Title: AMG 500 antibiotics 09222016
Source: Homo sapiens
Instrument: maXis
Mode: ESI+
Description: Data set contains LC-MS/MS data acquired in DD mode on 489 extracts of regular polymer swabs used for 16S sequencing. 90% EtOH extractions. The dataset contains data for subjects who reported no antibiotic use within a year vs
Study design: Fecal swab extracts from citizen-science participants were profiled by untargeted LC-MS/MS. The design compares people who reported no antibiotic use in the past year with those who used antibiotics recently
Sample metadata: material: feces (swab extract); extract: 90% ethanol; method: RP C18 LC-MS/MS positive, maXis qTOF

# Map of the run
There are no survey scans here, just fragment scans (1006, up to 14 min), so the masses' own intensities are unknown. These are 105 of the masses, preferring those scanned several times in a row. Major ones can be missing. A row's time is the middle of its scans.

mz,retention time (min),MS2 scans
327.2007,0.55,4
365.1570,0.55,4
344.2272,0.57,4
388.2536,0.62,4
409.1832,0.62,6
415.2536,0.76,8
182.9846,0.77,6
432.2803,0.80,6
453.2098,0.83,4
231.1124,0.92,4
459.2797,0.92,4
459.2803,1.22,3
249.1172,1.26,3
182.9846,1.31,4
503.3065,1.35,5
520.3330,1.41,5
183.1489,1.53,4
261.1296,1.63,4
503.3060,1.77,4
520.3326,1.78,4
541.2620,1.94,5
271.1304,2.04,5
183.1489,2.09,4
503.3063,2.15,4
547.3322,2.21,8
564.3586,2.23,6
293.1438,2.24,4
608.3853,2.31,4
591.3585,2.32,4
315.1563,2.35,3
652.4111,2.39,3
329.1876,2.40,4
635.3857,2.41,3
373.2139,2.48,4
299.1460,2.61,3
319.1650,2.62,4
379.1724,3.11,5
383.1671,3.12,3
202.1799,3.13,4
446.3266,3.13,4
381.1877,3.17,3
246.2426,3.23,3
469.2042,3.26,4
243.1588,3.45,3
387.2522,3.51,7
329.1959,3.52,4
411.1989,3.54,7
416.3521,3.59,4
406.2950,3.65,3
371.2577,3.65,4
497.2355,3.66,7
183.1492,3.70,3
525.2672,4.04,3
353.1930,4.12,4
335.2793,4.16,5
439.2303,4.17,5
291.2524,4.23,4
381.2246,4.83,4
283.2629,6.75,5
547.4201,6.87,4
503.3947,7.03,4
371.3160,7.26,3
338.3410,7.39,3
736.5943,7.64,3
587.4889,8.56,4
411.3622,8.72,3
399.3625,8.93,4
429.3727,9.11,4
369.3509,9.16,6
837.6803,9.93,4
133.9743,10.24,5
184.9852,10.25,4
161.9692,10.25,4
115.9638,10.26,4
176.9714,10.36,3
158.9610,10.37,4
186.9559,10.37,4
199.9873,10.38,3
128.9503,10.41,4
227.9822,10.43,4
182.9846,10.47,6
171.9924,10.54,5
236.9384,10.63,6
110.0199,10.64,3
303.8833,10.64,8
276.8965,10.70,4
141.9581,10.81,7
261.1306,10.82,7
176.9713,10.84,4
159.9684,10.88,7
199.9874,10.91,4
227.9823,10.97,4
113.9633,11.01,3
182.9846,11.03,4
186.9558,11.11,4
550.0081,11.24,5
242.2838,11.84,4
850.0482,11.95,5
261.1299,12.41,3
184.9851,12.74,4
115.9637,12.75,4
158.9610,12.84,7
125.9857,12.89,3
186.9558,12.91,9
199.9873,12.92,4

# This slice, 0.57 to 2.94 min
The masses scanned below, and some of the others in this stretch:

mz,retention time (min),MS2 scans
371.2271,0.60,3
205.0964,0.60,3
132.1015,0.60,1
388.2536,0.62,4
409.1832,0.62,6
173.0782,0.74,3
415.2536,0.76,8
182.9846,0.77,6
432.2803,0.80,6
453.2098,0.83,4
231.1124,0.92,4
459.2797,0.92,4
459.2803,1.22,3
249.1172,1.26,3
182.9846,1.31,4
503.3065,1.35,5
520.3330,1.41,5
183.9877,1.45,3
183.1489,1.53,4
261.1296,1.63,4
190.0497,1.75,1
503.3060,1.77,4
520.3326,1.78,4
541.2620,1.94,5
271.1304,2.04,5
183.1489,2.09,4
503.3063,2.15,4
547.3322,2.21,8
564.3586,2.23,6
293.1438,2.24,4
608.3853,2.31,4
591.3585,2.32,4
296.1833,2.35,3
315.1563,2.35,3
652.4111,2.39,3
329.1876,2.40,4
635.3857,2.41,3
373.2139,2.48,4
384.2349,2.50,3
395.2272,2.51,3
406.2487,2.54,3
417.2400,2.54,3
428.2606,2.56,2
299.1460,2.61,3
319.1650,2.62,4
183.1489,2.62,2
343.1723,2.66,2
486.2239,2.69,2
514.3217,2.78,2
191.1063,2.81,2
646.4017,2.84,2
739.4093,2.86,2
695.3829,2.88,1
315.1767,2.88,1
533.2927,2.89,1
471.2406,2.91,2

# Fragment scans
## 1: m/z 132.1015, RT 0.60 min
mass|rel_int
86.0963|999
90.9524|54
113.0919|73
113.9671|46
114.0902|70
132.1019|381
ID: Ion C6H14NO2+, likely [M+H]+ of C6H13NO2; structure open. Estimated probability 0.98.
Annotated peaks:
  86.0963 = C5H12N+ (loss of CH2O2)
  114.0902 = C6H12NO+ (loss of H2O)
  132.1019 = C6H14NO2+ precursor
Structure candidates for C6H13NO2 [M+H]+, most likely first:
  Leucine, CC(C)CC(N)C(=O)O 16%
  Isoleucine, CCC(C)C(N)C(=O)O 4%
  none of these 80%

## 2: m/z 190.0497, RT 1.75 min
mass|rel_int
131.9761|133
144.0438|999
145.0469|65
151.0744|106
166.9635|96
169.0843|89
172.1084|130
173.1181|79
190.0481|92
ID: Ion C10H8NO3+, likely [M+H]+ of C10H7NO3; structure open. Estimated probability 0.99.
Annotated peaks:
  144.0438 = C9H6NO+ (loss of CH2O2)
  190.0481 = C10H8NO3+ precursor
Structure candidates for C10H7NO3 [M+H]+, most likely first:
  Kynurenic acid, O=C(O)c1cc(=O)c2ccccc2[nH]1 30%
  8-hydroxy-2-quinolinecarboxylic acid, O=C(O)c1ccc2cccc(O)c2n1 4%
  3-Indoleglyoxylic acid, O=C(O)C(=O)c1c[nH]c2ccccc12 3%
  none of these 63%

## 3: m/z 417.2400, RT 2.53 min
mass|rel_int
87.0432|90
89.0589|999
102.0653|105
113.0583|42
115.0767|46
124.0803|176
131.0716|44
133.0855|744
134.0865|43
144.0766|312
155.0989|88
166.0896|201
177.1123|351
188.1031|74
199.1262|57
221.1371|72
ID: Probably not a sample metabolite as such: magnesium adduct ion, MgC13H37N4O9+. Estimated probability 0.59.

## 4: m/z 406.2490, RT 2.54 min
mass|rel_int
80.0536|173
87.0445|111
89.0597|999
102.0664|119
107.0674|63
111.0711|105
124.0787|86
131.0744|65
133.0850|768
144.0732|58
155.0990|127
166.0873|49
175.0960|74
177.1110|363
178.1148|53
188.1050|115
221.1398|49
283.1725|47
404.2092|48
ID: Small ions: 89.0597 C4H9O2+, 87.0445 C4H7O2+. Often a marker: 89.0597 (polyethylene glycol unit); isomers are possible. Formula: undetermined. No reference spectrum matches.

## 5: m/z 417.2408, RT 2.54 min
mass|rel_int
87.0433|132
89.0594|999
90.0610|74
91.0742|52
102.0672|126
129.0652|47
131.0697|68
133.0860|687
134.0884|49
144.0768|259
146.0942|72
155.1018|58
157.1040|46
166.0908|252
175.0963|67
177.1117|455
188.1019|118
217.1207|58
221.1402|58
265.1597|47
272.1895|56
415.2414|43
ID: Probably not a sample metabolite as such: magnesium adduct ion, MgC13H37N4O9+. Estimated probability 0.59.

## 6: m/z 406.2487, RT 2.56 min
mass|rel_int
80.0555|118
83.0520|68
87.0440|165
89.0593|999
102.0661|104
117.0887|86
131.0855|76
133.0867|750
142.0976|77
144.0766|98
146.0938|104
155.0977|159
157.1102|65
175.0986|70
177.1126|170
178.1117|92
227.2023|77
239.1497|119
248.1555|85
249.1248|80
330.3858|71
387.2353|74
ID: Small ions: 131.0855 C10H11+, 89.0593 C4H9O2+, 87.0440 C4H7O2+. Often a marker: 89.0593 (polyethylene glycol unit); isomers are possible. Formula: undetermined. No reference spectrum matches.

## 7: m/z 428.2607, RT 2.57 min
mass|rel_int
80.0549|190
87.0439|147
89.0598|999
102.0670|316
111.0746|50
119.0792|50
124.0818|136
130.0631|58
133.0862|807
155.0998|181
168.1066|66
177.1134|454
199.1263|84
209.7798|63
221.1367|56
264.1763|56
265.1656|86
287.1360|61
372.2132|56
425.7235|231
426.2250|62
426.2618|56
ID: Small ions: 133.0862 C6H13O3+, 89.0598 C4H9O2+, 87.0439 C4H7O2+. Often a marker: 133.0862 (polyethylene glycol unit), 89.0598 (polyethylene glycol unit); isomers are possible. Formula: undetermined. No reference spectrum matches.

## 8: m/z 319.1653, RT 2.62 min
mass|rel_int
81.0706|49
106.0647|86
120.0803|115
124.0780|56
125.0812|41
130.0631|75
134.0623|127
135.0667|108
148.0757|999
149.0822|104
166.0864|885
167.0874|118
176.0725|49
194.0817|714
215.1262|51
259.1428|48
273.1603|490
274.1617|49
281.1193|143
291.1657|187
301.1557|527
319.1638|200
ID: Composition C17H23N2O4+; not identified further. This scan alone may not settle the call.

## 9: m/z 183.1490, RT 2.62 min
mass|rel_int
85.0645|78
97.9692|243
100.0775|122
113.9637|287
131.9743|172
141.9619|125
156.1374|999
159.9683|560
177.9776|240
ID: Ion C10H19N2O+, likely [M+H]+ of C10H18N2O; structure open. Some main peaks are unassigned, so the spectrum may be mixed.

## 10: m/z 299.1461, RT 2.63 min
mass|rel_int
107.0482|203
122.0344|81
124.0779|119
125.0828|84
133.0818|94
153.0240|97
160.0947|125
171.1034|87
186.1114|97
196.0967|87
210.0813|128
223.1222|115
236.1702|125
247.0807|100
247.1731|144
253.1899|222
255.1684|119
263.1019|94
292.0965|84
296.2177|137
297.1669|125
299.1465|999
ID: Small ions: 122.0344 C5H4N3O+. Formula: undetermined. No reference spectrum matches.

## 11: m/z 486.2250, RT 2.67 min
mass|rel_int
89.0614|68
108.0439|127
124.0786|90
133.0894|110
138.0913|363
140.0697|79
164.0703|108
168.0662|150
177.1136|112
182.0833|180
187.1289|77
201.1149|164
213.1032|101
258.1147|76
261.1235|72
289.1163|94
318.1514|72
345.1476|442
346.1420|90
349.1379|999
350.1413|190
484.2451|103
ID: Small ions: 138.0913 C8H12NO+, 108.0439 C6H6NO+. Formula: undetermined. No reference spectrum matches.

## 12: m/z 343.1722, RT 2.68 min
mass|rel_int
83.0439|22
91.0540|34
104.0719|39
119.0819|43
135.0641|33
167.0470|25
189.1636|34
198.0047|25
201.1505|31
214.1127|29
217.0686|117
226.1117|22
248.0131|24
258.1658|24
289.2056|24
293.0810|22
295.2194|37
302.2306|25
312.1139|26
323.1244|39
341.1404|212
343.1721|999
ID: Composition C15H28NaO7+; not identified further. This ion alone may not settle the call.

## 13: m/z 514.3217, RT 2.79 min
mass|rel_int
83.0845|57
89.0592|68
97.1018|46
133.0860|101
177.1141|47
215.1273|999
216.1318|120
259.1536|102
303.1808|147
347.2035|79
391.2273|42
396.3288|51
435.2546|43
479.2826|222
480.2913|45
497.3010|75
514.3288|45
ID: Ion C23H48NO11+, likely [M+NH4]+ of C23H44O11; structure open. Estimated probability 0.77.
Annotated peaks:
  83.0845 = C6H11+
  89.0592 = C4H9O2+
  97.1018 = C7H13+
  133.0860 = C6H13O3+
  215.1273 = C11H19O4+
  259.1536 = C13H23O5+
  479.2826 = C23H43O10+ (loss of H2O + NH3)

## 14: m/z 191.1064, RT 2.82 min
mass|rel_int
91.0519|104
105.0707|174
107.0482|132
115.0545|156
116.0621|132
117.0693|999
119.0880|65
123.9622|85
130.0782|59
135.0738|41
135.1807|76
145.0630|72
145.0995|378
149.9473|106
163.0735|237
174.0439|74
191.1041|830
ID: Mass differences fit C2H4 to 163.0735, CH2O2 to 145.0995. Small ions: 117.0693 C9H9+, 115.0545 C9H7+. Formula: undetermined. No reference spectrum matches.

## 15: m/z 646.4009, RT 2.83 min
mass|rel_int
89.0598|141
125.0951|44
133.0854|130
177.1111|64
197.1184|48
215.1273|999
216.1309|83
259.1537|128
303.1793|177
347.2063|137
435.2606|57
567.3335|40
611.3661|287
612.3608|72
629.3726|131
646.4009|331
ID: Ion C29H60NO14+, likely [M+NH4]+ of C29H56O14; structure open. Estimated probability 0.96.
Annotated peaks:
  89.0598 = C4H9O2+
  125.0951 = C8H13O+
  133.0854 = C6H13O3+
  177.1111 = C8H17O4+
  215.1273 = C11H19O4+
  259.1537 = C13H23O5+
  303.1793 = C15H27O6+
  347.2063 = C17H31O7+
  567.3335 = C27H51O12+
  629.3726 = C29H57O14+ (loss of NH3)
  646.4009 = C29H60NO14+ precursor
Structure candidates for C29H56O14 [M+NH4]+, most likely first:
  O=C(O)CCCCCCCC(=O)OCCOCCOCCOCCOCCOCCOCCOCCOCCOCCO (in silico) 18%
  none of these 82%

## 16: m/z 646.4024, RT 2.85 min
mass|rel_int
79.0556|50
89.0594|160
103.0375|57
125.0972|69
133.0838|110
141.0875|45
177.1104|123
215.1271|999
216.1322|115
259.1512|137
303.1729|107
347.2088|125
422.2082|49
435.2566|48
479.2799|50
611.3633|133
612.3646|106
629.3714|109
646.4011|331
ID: Ion C29H60NO14+, likely [M+NH4]+ of C29H56O14; structure open. This scan alone may not settle the call. Estimated probability 0.90.
Annotated peaks:
  89.0594 = C4H9O2+
  215.1271 = C11H19O4+
  303.1729 = C22H23O+
  347.2088 = C20H29NO4+•
  611.3633 = C29H55O13+ (loss of H2O + NH3)
  629.3714 = C29H57O14+ (loss of NH3)
  646.4011 = C29H60NO14+ precursor
Structure candidates for C29H56O14 [M+NH4]+, most likely first:
  O=C(O)CCCCCCCC(=O)OCCOCCOCCOCCOCCOCCOCCOCCOCCOCCO (in silico) 16%
  none of these 84%

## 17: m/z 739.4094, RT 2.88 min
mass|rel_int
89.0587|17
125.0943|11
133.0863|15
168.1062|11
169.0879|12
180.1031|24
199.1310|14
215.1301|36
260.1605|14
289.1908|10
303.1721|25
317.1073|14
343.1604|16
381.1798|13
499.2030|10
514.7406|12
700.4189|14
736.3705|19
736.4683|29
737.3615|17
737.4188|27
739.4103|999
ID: Composition C33H64NaO16+; not identified further. This ion alone may not settle the call.

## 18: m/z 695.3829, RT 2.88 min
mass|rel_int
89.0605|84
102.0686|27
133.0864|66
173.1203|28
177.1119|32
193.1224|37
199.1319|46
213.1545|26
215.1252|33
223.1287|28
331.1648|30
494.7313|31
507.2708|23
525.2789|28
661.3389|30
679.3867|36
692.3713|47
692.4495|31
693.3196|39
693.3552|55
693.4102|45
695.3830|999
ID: Composition C31H60NaO15+; not identified further. This ion alone may not settle the call.

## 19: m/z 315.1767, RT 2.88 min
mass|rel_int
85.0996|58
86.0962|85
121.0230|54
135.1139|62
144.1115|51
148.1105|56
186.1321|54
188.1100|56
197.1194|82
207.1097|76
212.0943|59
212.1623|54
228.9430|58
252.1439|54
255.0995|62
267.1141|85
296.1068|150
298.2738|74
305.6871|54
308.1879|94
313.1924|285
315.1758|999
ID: Mass differences fit C6H12O6 to 135.1139. Small ions: 86.0962 C5H12N+. Often a marker: 86.0962 (leucine or isoleucine immonium); isomers are possible. Formula: undetermined. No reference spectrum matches.

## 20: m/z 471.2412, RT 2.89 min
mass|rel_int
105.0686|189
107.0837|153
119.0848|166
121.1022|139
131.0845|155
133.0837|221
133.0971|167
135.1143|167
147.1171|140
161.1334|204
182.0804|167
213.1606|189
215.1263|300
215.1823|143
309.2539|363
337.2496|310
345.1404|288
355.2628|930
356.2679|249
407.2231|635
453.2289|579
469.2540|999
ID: Composition C24H39O7S+; not identified further. Some main peaks are unassigned, so the spectrum may be mixed.

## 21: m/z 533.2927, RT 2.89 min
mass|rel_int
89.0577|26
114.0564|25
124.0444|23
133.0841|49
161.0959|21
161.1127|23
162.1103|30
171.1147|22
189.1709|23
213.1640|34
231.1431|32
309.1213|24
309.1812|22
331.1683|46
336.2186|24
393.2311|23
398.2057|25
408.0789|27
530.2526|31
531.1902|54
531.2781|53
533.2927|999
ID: Best ion formula, uncertain: C24H46NaO11+. This spectrum alone may not be enough to confirm it.

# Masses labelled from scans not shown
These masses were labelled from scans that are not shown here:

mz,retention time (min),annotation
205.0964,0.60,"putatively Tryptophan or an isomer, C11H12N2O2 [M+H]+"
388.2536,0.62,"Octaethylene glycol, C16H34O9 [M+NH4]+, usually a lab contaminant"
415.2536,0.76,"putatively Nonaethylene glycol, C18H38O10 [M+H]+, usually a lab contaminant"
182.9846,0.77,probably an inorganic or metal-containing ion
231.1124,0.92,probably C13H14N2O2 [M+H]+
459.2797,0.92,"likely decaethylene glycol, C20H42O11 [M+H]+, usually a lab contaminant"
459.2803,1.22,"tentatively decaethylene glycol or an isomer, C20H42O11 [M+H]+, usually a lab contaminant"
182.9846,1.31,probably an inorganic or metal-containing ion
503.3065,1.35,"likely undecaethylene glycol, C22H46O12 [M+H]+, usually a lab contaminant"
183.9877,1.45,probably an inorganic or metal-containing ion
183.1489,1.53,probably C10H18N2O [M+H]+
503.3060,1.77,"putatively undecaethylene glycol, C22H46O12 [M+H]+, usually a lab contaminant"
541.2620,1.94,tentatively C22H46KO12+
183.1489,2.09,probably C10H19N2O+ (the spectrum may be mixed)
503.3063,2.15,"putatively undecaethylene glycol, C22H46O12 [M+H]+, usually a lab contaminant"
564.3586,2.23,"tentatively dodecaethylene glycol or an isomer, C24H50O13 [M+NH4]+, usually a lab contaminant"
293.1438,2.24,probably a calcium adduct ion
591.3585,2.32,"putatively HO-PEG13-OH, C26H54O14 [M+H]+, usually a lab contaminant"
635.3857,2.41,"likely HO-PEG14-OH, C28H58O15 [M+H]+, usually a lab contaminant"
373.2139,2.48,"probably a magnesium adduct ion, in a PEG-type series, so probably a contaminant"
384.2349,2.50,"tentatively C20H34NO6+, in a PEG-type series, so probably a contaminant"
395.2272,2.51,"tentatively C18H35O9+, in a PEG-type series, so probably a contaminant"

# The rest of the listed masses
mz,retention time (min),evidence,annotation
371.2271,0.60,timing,"probably [M+H]+ of the molecule that gives 388.2536 (Octaethylene glycol), usually a lab contaminant"
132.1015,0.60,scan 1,probably C6H13NO2 [M+H]+
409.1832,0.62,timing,"probably [M+K]+ of the molecule that gives 388.2536 (Octaethylene glycol), usually a lab contaminant"
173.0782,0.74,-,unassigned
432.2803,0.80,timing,"probably [M+NH4]+ of the molecule that gives 415.2536 (putatively Nonaethylene glycol), usually a lab contaminant"
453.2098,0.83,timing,"probably [M+K]+ of the molecule that gives 415.2536 (putatively Nonaethylene glycol), usually a lab contaminant"
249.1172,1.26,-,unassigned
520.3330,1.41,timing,"probably [M+NH4]+ of the molecule that gives 503.3065 (likely undecaethylene glycol), usually a lab contaminant"
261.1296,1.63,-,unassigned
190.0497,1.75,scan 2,probably C10H7NO3 [M+H]+
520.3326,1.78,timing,"probably [M+NH4]+ of the molecule that gives 503.3060 (putatively undecaethylene glycol), usually a lab contaminant"
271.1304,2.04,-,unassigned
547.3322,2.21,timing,"probably [M+H]+ of the molecule that gives 564.3586 (tentatively dodecaethylene glycol or an isomer), usually a lab contaminant"
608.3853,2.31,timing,"probably [M+NH4]+ of the molecule that gives 591.3585 (putatively HO-PEG13-OH), usually a lab contaminant"
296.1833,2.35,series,"probably a PEG-type polymer or detergent, one of a series with steps of C2H4O"
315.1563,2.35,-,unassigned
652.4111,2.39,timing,"probably [M+NH4]+ of the molecule that gives 635.3857 (likely HO-PEG14-OH), usually a lab contaminant"
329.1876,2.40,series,"probably a PEG-type polymer or detergent, one of a series with steps of C2H4O"
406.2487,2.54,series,"probably a PEG-type polymer or detergent, one of a series with steps of C2H4O"
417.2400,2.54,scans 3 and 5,"probably a magnesium adduct ion, in a PEG-type series, so probably a contaminant"
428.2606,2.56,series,"probably a PEG-type polymer or detergent, one of a series with steps of C2H4O"
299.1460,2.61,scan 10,unassigned
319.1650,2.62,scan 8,probably C17H23N2O4+
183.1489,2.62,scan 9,probably C10H18N2O [M+H]+ (the spectrum may be mixed)
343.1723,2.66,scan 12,probably C15H28NaO7+
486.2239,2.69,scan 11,unassigned
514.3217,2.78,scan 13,probably C23H44O11 [M+NH4]+
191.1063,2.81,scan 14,unassigned
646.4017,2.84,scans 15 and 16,probably C29H56O14 [M+NH4]+
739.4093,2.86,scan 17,probably C33H64NaO16+
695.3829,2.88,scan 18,probably C31H60NaO15+
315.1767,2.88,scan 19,unassigned
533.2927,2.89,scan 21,tentatively C24H46NaO11+
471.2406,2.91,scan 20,probably C24H39O7S+ (the spectrum may be mixed)

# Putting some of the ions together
- At 0.62 min, 3 masses probably come from one molecule, Octaethylene glycol (C16H34O9), usually a lab contaminant: 388.2536 [M+NH4]+, 371.2271 [M+H]+ and 409.1832 [M+K]+.
- At 0.76 min, 3 masses probably come from one molecule, putatively Nonaethylene glycol (C18H38O10), usually a lab contaminant: 415.2536 [M+H]+, 432.2803 [M+NH4]+ and 453.2098 [M+K]+.
- At 1.35 min, 2 masses probably come from one molecule, likely undecaethylene glycol (C22H46O12), usually a lab contaminant: 503.3065 [M+H]+ and 520.3330 [M+NH4]+.
- At 1.77 min, 2 masses probably come from one molecule, putatively undecaethylene glycol (C22H46O12), usually a lab contaminant: 503.3060 [M+H]+ and 520.3326 [M+NH4]+.
- At 2.23 min, 2 masses probably come from one molecule, tentatively dodecaethylene glycol or an isomer (C24H50O13), usually a lab contaminant: 564.3586 [M+NH4]+ and 547.3322 [M+H]+.
- At 2.32 min, 2 masses probably come from one molecule, putatively HO-PEG13-OH (C26H54O14), usually a lab contaminant: 591.3585 [M+H]+ and 608.3853 [M+NH4]+.
- At 2.41 min, 2 masses probably come from one molecule, likely HO-PEG14-OH (C28H58O15), usually a lab contaminant: 635.3857 [M+H]+ and 652.4111 [M+NH4]+.